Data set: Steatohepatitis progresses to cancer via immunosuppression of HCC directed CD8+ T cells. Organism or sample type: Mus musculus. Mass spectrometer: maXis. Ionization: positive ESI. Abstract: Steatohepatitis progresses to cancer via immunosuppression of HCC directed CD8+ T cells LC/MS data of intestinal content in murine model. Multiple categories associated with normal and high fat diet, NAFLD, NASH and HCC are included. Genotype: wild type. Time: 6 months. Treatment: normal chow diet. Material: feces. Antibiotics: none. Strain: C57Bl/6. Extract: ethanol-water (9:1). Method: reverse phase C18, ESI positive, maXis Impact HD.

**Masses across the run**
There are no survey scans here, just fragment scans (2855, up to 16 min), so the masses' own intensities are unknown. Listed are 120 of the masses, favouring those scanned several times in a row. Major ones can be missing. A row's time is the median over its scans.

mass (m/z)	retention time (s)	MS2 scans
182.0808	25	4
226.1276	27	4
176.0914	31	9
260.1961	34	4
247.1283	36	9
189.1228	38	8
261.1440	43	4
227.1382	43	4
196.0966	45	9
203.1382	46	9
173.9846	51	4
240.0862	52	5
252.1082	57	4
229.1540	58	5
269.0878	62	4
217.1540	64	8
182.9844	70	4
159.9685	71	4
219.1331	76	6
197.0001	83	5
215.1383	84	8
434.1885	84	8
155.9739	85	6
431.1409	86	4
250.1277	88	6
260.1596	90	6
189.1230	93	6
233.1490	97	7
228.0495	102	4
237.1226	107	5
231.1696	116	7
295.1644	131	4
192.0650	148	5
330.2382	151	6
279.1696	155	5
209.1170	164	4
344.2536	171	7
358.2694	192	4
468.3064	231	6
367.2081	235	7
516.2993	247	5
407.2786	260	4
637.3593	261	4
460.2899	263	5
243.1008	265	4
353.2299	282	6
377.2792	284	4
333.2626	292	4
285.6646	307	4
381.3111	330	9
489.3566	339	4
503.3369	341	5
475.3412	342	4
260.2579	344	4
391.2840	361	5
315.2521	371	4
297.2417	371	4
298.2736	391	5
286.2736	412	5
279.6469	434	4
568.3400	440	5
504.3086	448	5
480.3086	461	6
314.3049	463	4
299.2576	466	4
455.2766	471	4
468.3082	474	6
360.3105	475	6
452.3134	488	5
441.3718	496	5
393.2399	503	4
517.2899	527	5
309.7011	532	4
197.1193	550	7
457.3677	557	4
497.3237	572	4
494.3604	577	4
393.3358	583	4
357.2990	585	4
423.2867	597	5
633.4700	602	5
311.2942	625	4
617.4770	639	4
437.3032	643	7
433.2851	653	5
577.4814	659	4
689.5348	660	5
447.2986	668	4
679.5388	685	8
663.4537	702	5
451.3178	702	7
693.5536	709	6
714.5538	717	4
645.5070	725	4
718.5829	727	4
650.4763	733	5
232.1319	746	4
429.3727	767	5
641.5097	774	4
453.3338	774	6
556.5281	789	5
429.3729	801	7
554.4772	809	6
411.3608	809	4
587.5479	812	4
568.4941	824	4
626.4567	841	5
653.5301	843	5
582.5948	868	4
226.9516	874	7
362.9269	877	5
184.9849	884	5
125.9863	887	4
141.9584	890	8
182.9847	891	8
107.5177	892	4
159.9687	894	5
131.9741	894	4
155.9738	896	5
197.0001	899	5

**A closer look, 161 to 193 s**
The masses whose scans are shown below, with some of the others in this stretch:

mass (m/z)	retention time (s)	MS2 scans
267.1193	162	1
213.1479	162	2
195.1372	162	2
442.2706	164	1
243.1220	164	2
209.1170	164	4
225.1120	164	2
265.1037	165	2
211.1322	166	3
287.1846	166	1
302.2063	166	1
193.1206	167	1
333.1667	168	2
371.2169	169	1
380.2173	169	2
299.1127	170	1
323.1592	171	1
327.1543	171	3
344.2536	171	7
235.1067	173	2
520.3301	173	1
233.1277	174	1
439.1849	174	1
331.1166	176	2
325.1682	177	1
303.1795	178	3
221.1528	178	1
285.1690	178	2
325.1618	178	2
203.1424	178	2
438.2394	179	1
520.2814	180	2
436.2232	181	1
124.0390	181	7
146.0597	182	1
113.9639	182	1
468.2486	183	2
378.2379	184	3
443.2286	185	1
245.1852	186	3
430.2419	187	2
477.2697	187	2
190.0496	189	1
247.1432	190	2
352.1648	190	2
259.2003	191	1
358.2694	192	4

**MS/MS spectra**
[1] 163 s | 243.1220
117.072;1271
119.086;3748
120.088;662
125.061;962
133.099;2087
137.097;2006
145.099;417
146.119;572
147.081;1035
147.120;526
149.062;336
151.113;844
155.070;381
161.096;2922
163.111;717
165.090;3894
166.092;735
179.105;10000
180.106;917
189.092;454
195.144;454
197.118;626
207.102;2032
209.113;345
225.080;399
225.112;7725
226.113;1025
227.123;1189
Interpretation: Ion C12H19O5+, likely [M+H]+ of C12H18O5; structure open.
Possible structures for C12H18O5 [M+H]+ (probability):
O=C(O)CCC12CCCCC1(O)OC(=O)CC2: 10%
O=C(O)CCC1(CCC(=O)O)CCCCC1=O: 9%
O=C(O)CCCCC1C(=O)CCC1CC(=O)O (in silico): 7%
CC1CCC(CC(=O)O)C(CCC(=O)O)C1=O: 5%
3-[3-(2-carboxyethyl)-2-oxocyclohexyl]propanoic acid, O=C(O)CCC1CCCC(CCC(=O)O)C1=O: 4%
none of these: 65%
Peak assignments:
225.112 = C12H17O4+ loss of H2O
207.102 = C12H15O3+ loss of 2 H2O
197.118 = C11H17O3+ loss of CH2O2
189.092 = C12H13O2+ loss of 3 H2O
165.090 = C10H13O2+ loss of C2H6O3
163.111 = C11H15O+ loss of CH4O4
161.096 = C11H13O+
147.081 = C10H11O+
137.097 = C9H13O+
119.086 = C9H11+

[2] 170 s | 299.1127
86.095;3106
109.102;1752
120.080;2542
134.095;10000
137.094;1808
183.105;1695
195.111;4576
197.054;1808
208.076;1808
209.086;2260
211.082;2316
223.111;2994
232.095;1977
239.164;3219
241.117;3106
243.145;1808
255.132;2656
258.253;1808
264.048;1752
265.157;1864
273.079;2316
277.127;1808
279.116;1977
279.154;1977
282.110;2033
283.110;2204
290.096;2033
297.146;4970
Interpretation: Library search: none. No formula scored well. Fragments with one fitting formula: 120.080 C8H10N+, 86.095 C5H12N+. Possible markers: 120.080 (phenylalanine immonium), 86.095 (leucine or isoleucine immonium).

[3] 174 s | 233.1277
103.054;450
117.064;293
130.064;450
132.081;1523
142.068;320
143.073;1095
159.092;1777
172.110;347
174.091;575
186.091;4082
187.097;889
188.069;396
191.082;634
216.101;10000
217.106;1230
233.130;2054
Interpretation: Level 3: C13H16N2O2 | [M+H]+ | Tryptophan ethyl ester or isomer | CCOC(=O)C(N)Cc1c[nH]c2ccccc12. Compound class: Organic acids and derivatives / Carboxylic acids and derivatives.
Peak assignments:
233.130 = C13H17N2O2+ (precursor)
216.101 = C13H14NO2+ loss of NH3
174.091 = C11H12NO+ loss of C2H5NO
159.092 = C10H11N2+ loss of C3H6O2
143.073 = C10H9N+•
132.081 = C9H10N+

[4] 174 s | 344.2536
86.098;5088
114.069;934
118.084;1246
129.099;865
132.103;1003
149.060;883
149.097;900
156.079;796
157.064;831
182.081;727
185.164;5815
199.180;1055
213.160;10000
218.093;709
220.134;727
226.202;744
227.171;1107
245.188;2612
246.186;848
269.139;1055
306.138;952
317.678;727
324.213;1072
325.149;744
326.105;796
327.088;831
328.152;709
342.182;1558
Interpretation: Best ion formula, uncertain: C17H34N3O4+.
Possible structures for C17H33N3O4 [M+H]+ (probability):
Val-Ile-Leu, CCC(C)C(NC(=O)C(N)C(C)C)C(=O)NC(CC(C)C)C(=O)O: 5%
Val-Ile-Ile, CCC(C)C(NC(=O)C(NC(=O)C(N)C(C)C)C(C)CC)C(=O)O: 4%
Val-Leu-Ile, CCC(C)C(NC(=O)C(CC(C)C)NC(=O)C(N)C(C)C)C(=O)O: 4%
none of these: 87%
Peak assignments:
246.186 = C16H24NO+
245.188 = C15H23N3+•
213.160 = C11H21N2O2+
199.180 = C11H23N2O+
185.164 = C10H21N2O+
182.081 = C9H12NO3+
157.064 = C11H9O+
149.060 = C9H9O2+

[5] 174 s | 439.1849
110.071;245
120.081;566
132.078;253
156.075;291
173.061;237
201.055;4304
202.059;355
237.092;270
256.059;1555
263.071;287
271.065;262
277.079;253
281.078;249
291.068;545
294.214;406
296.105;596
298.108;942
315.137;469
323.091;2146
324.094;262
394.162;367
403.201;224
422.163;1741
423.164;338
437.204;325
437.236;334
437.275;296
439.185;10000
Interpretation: Composition C24H27N2O6+; not identified further.
Peak assignments:
439.185 = C24H27N2O6+ (precursor)
394.162 = C23H24NO5+ loss of CH3NO
323.091 = C19H15O5+
315.137 = C22H19O2+
298.108 = C17H16NO4+
296.105 = C21H14NO+
281.078 = C12H13N2O6+
263.071 = C17H11O3+
256.059 = C14H10NO4+
237.092 = C16H13O2+
201.055 = C12H9O3+
120.081 = C8H10N+

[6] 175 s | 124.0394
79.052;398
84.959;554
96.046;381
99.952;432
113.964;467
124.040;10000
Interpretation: Best ion formula, uncertain: C6H6NO2+. A better scan would help confirm this.

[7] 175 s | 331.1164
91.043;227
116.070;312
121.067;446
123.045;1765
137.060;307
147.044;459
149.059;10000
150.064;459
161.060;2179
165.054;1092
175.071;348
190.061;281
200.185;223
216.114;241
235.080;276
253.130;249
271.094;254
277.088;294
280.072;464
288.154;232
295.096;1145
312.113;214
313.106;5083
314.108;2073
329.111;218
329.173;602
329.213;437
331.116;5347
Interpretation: Ion C18H19O6+, likely [M+H]+ of C18H18O6; structure open. Likely class: Furanoid lignans.
Possible structures for C18H18O6 [M+H]+ (probability):
3,4-bis[(3,4-dihydroxyphenyl)methyl]oxolan-2-one, O=C1OCC(Cc2ccc(O)c(O)c2)C1Cc1ccc(O)c(O)c1: 13%
O=C1OCC(Cc2cc(O)cc(O)c2)C1Cc1cc(O)cc(O)c1 (in silico): 6%
none of these: 81%
Peak assignments:
331.116 = C18H19O6+ (precursor)
313.106 = C18H17O5+ loss of H2O
295.096 = C18H15O4+ loss of 2 H2O
165.054 = C9H9O3+
161.060 = C10H9O2+
149.059 = C9H9O2+
147.044 = C9H7O2+
123.045 = C7H7O2+

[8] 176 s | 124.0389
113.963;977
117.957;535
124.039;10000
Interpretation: Composition C6H6NO2+; not identified further. A better scan would help confirm this.

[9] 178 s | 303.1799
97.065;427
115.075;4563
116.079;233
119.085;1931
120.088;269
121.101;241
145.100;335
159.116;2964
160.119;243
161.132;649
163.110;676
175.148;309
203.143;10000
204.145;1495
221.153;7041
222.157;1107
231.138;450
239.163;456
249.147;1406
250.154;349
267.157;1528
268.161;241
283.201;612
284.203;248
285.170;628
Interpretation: Ion C15H27O6+, likely [M+H]+ of C15H26O6; structure open.
Peak assignments:
285.170 = C15H25O5+ loss of H2O
267.157 = C15H23O4+ loss of 2 H2O
249.147 = C15H21O3+ loss of 3 H2O
239.163 = C14H23O3+ loss of CH2O2 + H2O
231.138 = C15H19O2+
221.153 = C14H21O2+
203.143 = C14H19O+
161.132 = C12H17+
159.116 = C12H15+
119.085 = C9H11+
115.075 = C6H11O2+
97.065 = C6H9O+

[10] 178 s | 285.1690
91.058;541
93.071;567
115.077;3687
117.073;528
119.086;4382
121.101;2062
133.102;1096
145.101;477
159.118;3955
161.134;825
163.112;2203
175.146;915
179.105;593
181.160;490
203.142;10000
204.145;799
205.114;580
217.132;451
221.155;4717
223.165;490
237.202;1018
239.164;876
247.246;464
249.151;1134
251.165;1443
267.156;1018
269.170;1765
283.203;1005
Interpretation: Elutes with scan 9, and together they fit one molecule, C15H26O6, as [M+H]+ there and [M+H-H2O]+ here. So this ion is probably C15H25O5+.
Peak assignments:
239.164 = C14H23O3+ loss of CH2O2
221.155 = C14H21O2+ loss of CH2O2 + H2O
203.142 = C14H19O+
179.105 = C11H15O2+
163.112 = C11H15O+
145.101 = C11H13+
121.101 = C9H13+
119.086 = C9H11+
93.071 = C7H9+

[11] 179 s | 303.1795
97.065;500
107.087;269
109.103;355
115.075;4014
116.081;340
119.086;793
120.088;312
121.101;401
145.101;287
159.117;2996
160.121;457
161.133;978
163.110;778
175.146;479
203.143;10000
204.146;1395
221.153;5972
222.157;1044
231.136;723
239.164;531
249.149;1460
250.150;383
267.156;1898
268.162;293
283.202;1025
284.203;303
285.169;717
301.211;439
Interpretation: Ion C15H27O6+, likely [M+H]+ of C15H26O6; structure open.
Peak assignments:
285.169 = C15H25O5+ loss of H2O
249.149 = C15H21O3+ loss of 3 H2O
239.164 = C14H23O3+ loss of CH2O2 + H2O
231.136 = C15H19O2+
221.153 = C14H21O2+
203.143 = C14H19O+
161.133 = C12H17+
159.117 = C12H15+
121.101 = C9H13+
119.086 = C9H11+
115.075 = C6H11O2+
97.065 = C6H9O+

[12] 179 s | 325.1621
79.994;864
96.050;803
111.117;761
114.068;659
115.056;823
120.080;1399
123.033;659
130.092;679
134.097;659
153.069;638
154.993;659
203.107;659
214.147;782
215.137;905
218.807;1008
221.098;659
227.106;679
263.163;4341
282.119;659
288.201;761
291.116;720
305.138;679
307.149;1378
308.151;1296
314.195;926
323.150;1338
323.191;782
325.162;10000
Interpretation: Comes out with scan 9, and the two masses fit one molecule, C15H26O6, as [M+H]+ there and [M+Na]+ here. From this scan alone: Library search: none. No formula scored well. Fragments with one fitting formula: 120.080 C8H10N+, 111.117 C8H15+. Possible markers: 120.080 (phenylalanine immonium).

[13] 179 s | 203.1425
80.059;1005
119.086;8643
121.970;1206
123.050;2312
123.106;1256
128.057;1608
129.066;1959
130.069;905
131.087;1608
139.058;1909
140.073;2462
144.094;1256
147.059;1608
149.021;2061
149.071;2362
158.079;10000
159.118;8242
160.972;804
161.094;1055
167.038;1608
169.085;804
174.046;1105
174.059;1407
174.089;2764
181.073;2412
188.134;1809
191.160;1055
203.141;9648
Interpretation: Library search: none. No formula scored well. Fragments with one fitting formula: 119.086 C9H11+.

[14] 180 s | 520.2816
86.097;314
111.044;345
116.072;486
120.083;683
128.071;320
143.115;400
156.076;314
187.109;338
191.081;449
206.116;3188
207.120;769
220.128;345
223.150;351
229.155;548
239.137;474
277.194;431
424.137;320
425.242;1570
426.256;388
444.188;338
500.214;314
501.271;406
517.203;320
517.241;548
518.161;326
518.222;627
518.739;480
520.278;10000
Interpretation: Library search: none. No formula scored well. Fragments with one fitting formula: 156.076 C6H10N3O2+, 111.044 C6H7O2+, 86.097 C5H12N+.

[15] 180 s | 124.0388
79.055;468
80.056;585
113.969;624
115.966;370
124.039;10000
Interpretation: Best ion formula, uncertain: C6H6NO2+.

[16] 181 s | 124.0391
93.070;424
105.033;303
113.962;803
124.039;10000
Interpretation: Best ion formula, uncertain: C6H6NO2+.

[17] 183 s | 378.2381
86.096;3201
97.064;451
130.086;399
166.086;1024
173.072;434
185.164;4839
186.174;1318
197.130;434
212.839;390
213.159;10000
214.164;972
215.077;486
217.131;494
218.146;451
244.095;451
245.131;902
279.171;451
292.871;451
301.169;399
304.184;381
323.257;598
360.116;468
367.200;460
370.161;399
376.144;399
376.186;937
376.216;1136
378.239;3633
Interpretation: Ion C20H32N3O4+, likely [M+H]+ of C20H31N3O4; structure open.
Possible structures for C20H31N3O4 [M+H]+ (probability):
Val-Ile-Phe, CCC(C)C(NC(=O)C(N)C(C)C)C(=O)NC(Cc1ccccc1)C(=O)O: 14%
Ile-Val-Phe, CCC(C)C(N)C(=O)NC(C(=O)NC(Cc1ccccc1)C(=O)O)C(C)C: 12%
Leu-Val-Phe, CC(C)CC(N)C(=O)NC(C(=O)NC(Cc1ccccc1)C(=O)O)C(C)C: 11%
Val-Leu-Phe, CC(C)CC(NC(=O)C(N)C(C)C)C(=O)NC(Cc1ccccc1)C(=O)O: 7%
none of these: 56%
Peak assignments:
378.239 = C20H32N3O4+ (precursor)
279.171 = C15H23N2O3+ loss of C5H9NO
213.159 = C11H21N2O2+
185.164 = C10H21N2O+
166.086 = C9H12NO2+
97.064 = C6H9O+
86.096 = C5H12N+

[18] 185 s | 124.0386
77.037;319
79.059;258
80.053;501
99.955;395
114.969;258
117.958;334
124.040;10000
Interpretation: Best ion formula, uncertain: C6H6NO2+.

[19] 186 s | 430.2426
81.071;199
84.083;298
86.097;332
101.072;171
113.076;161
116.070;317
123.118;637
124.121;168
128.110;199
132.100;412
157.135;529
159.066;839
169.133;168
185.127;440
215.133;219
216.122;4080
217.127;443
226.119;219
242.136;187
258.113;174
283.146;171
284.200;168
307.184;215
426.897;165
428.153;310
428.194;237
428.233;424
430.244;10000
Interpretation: Best ion formula, uncertain: C21H36NO8+.
Peak assignments:
430.244 = C21H36NO8+ (precursor)
284.200 = C19H26NO+
216.122 = C10H18NO4+
159.066 = C7H11O4+
123.118 = C9H15+
116.070 = C5H10NO2+
86.097 = C5H12N+

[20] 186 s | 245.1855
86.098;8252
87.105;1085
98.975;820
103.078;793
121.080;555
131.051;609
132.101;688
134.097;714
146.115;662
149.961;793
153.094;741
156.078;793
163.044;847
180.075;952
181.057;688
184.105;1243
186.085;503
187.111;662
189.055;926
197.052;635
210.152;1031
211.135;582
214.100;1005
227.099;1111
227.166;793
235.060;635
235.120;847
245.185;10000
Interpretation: Best ion formula, uncertain: C12H25N2O3+.

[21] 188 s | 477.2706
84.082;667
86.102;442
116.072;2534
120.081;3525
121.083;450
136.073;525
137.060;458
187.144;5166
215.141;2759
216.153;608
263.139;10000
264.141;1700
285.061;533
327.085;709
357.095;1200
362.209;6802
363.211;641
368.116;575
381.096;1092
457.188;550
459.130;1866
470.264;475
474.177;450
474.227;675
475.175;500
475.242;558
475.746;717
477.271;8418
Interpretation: Best ion formula, uncertain: C24H37N4O6+. A better scan would help confirm this.
Peak assignments:
477.271 = C24H37N4O6+ (precursor)
263.139 = C14H19N2O3+
215.141 = C13H17N3+•
187.144 = C9H19N2O2+
137.060 = C8H9O2+
120.081 = C8H10N+

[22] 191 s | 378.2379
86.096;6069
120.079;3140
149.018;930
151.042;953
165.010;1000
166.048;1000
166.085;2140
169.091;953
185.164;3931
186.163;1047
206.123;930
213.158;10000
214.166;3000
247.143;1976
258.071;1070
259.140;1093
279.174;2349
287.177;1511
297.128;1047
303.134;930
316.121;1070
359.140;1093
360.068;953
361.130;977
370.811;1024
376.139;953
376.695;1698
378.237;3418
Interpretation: Best ion formula, uncertain: C20H32N3O4+.

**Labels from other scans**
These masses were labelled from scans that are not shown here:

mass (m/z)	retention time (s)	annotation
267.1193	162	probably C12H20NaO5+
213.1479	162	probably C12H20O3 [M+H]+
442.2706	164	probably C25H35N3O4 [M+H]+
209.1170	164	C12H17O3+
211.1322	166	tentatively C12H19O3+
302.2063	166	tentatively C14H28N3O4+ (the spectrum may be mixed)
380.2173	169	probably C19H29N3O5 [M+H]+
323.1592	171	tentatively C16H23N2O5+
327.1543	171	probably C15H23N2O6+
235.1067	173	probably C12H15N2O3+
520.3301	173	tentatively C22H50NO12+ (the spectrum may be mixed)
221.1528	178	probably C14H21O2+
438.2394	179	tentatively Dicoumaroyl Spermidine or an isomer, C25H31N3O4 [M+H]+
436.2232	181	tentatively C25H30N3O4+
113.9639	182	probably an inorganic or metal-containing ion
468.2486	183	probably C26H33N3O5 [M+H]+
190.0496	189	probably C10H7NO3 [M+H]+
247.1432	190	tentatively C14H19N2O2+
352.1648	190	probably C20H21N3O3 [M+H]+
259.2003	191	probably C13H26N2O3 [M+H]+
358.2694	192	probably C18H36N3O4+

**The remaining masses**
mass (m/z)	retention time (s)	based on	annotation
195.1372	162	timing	probably [M+H-H2O]+ of the molecule that gives 213.1479 (C12H20O3)
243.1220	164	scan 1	probably C12H18O5 [M+H]+
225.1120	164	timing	probably [M+H-H2O]+ of the molecule that gives 243.1220 (C12H18O5)
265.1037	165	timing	probably [M+Na]+ of the molecule that gives 243.1220 (C12H18O5)
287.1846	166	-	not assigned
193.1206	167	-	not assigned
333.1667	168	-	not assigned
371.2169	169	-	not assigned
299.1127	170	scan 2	not assigned
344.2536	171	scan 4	tentatively C17H34N3O4+
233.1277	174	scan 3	tentatively Tryptophan ethyl ester or an isomer, C13H16N2O2 [M+H]+
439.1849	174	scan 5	C24H27N2O6+
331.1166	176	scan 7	probably C18H18O6 [M+H]+
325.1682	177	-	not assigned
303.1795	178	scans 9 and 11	probably C15H26O6 [M+H]+
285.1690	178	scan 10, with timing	probably [M+H-H2O]+ of the molecule that gives 303.1795 (C15H26O6)
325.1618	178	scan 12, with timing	probably [M+Na]+ of the molecule that gives 303.1795 (C15H26O6)
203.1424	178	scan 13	not assigned
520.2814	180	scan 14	not assigned
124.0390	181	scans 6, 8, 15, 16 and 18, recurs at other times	tentatively C6H6NO2+ (perhaps background, or a peak's tail)
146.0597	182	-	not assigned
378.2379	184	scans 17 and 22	probably C20H31N3O4 [M+H]+
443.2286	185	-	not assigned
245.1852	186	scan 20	tentatively C12H25N2O3+
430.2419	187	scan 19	tentatively C21H36NO8+
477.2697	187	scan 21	tentatively C24H37N4O6+

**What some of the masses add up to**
- At 162 s, 2 masses probably come from one molecule, C12H20O3: 213.1479 [M+H]+ and 195.1372 [M+H-H2O]+.
- At 164 s, 3 masses probably come from one molecule, C12H18O5: 243.1220 [M+H]+, 265.1037 [M+Na]+ and 225.1120 [M+H-H2O]+.
- At 178 s, 3 masses probably come from one molecule, C15H26O6: 303.1795 [M+H]+, 325.1618 [M+Na]+ and 285.1690 [M+H-H2O]+.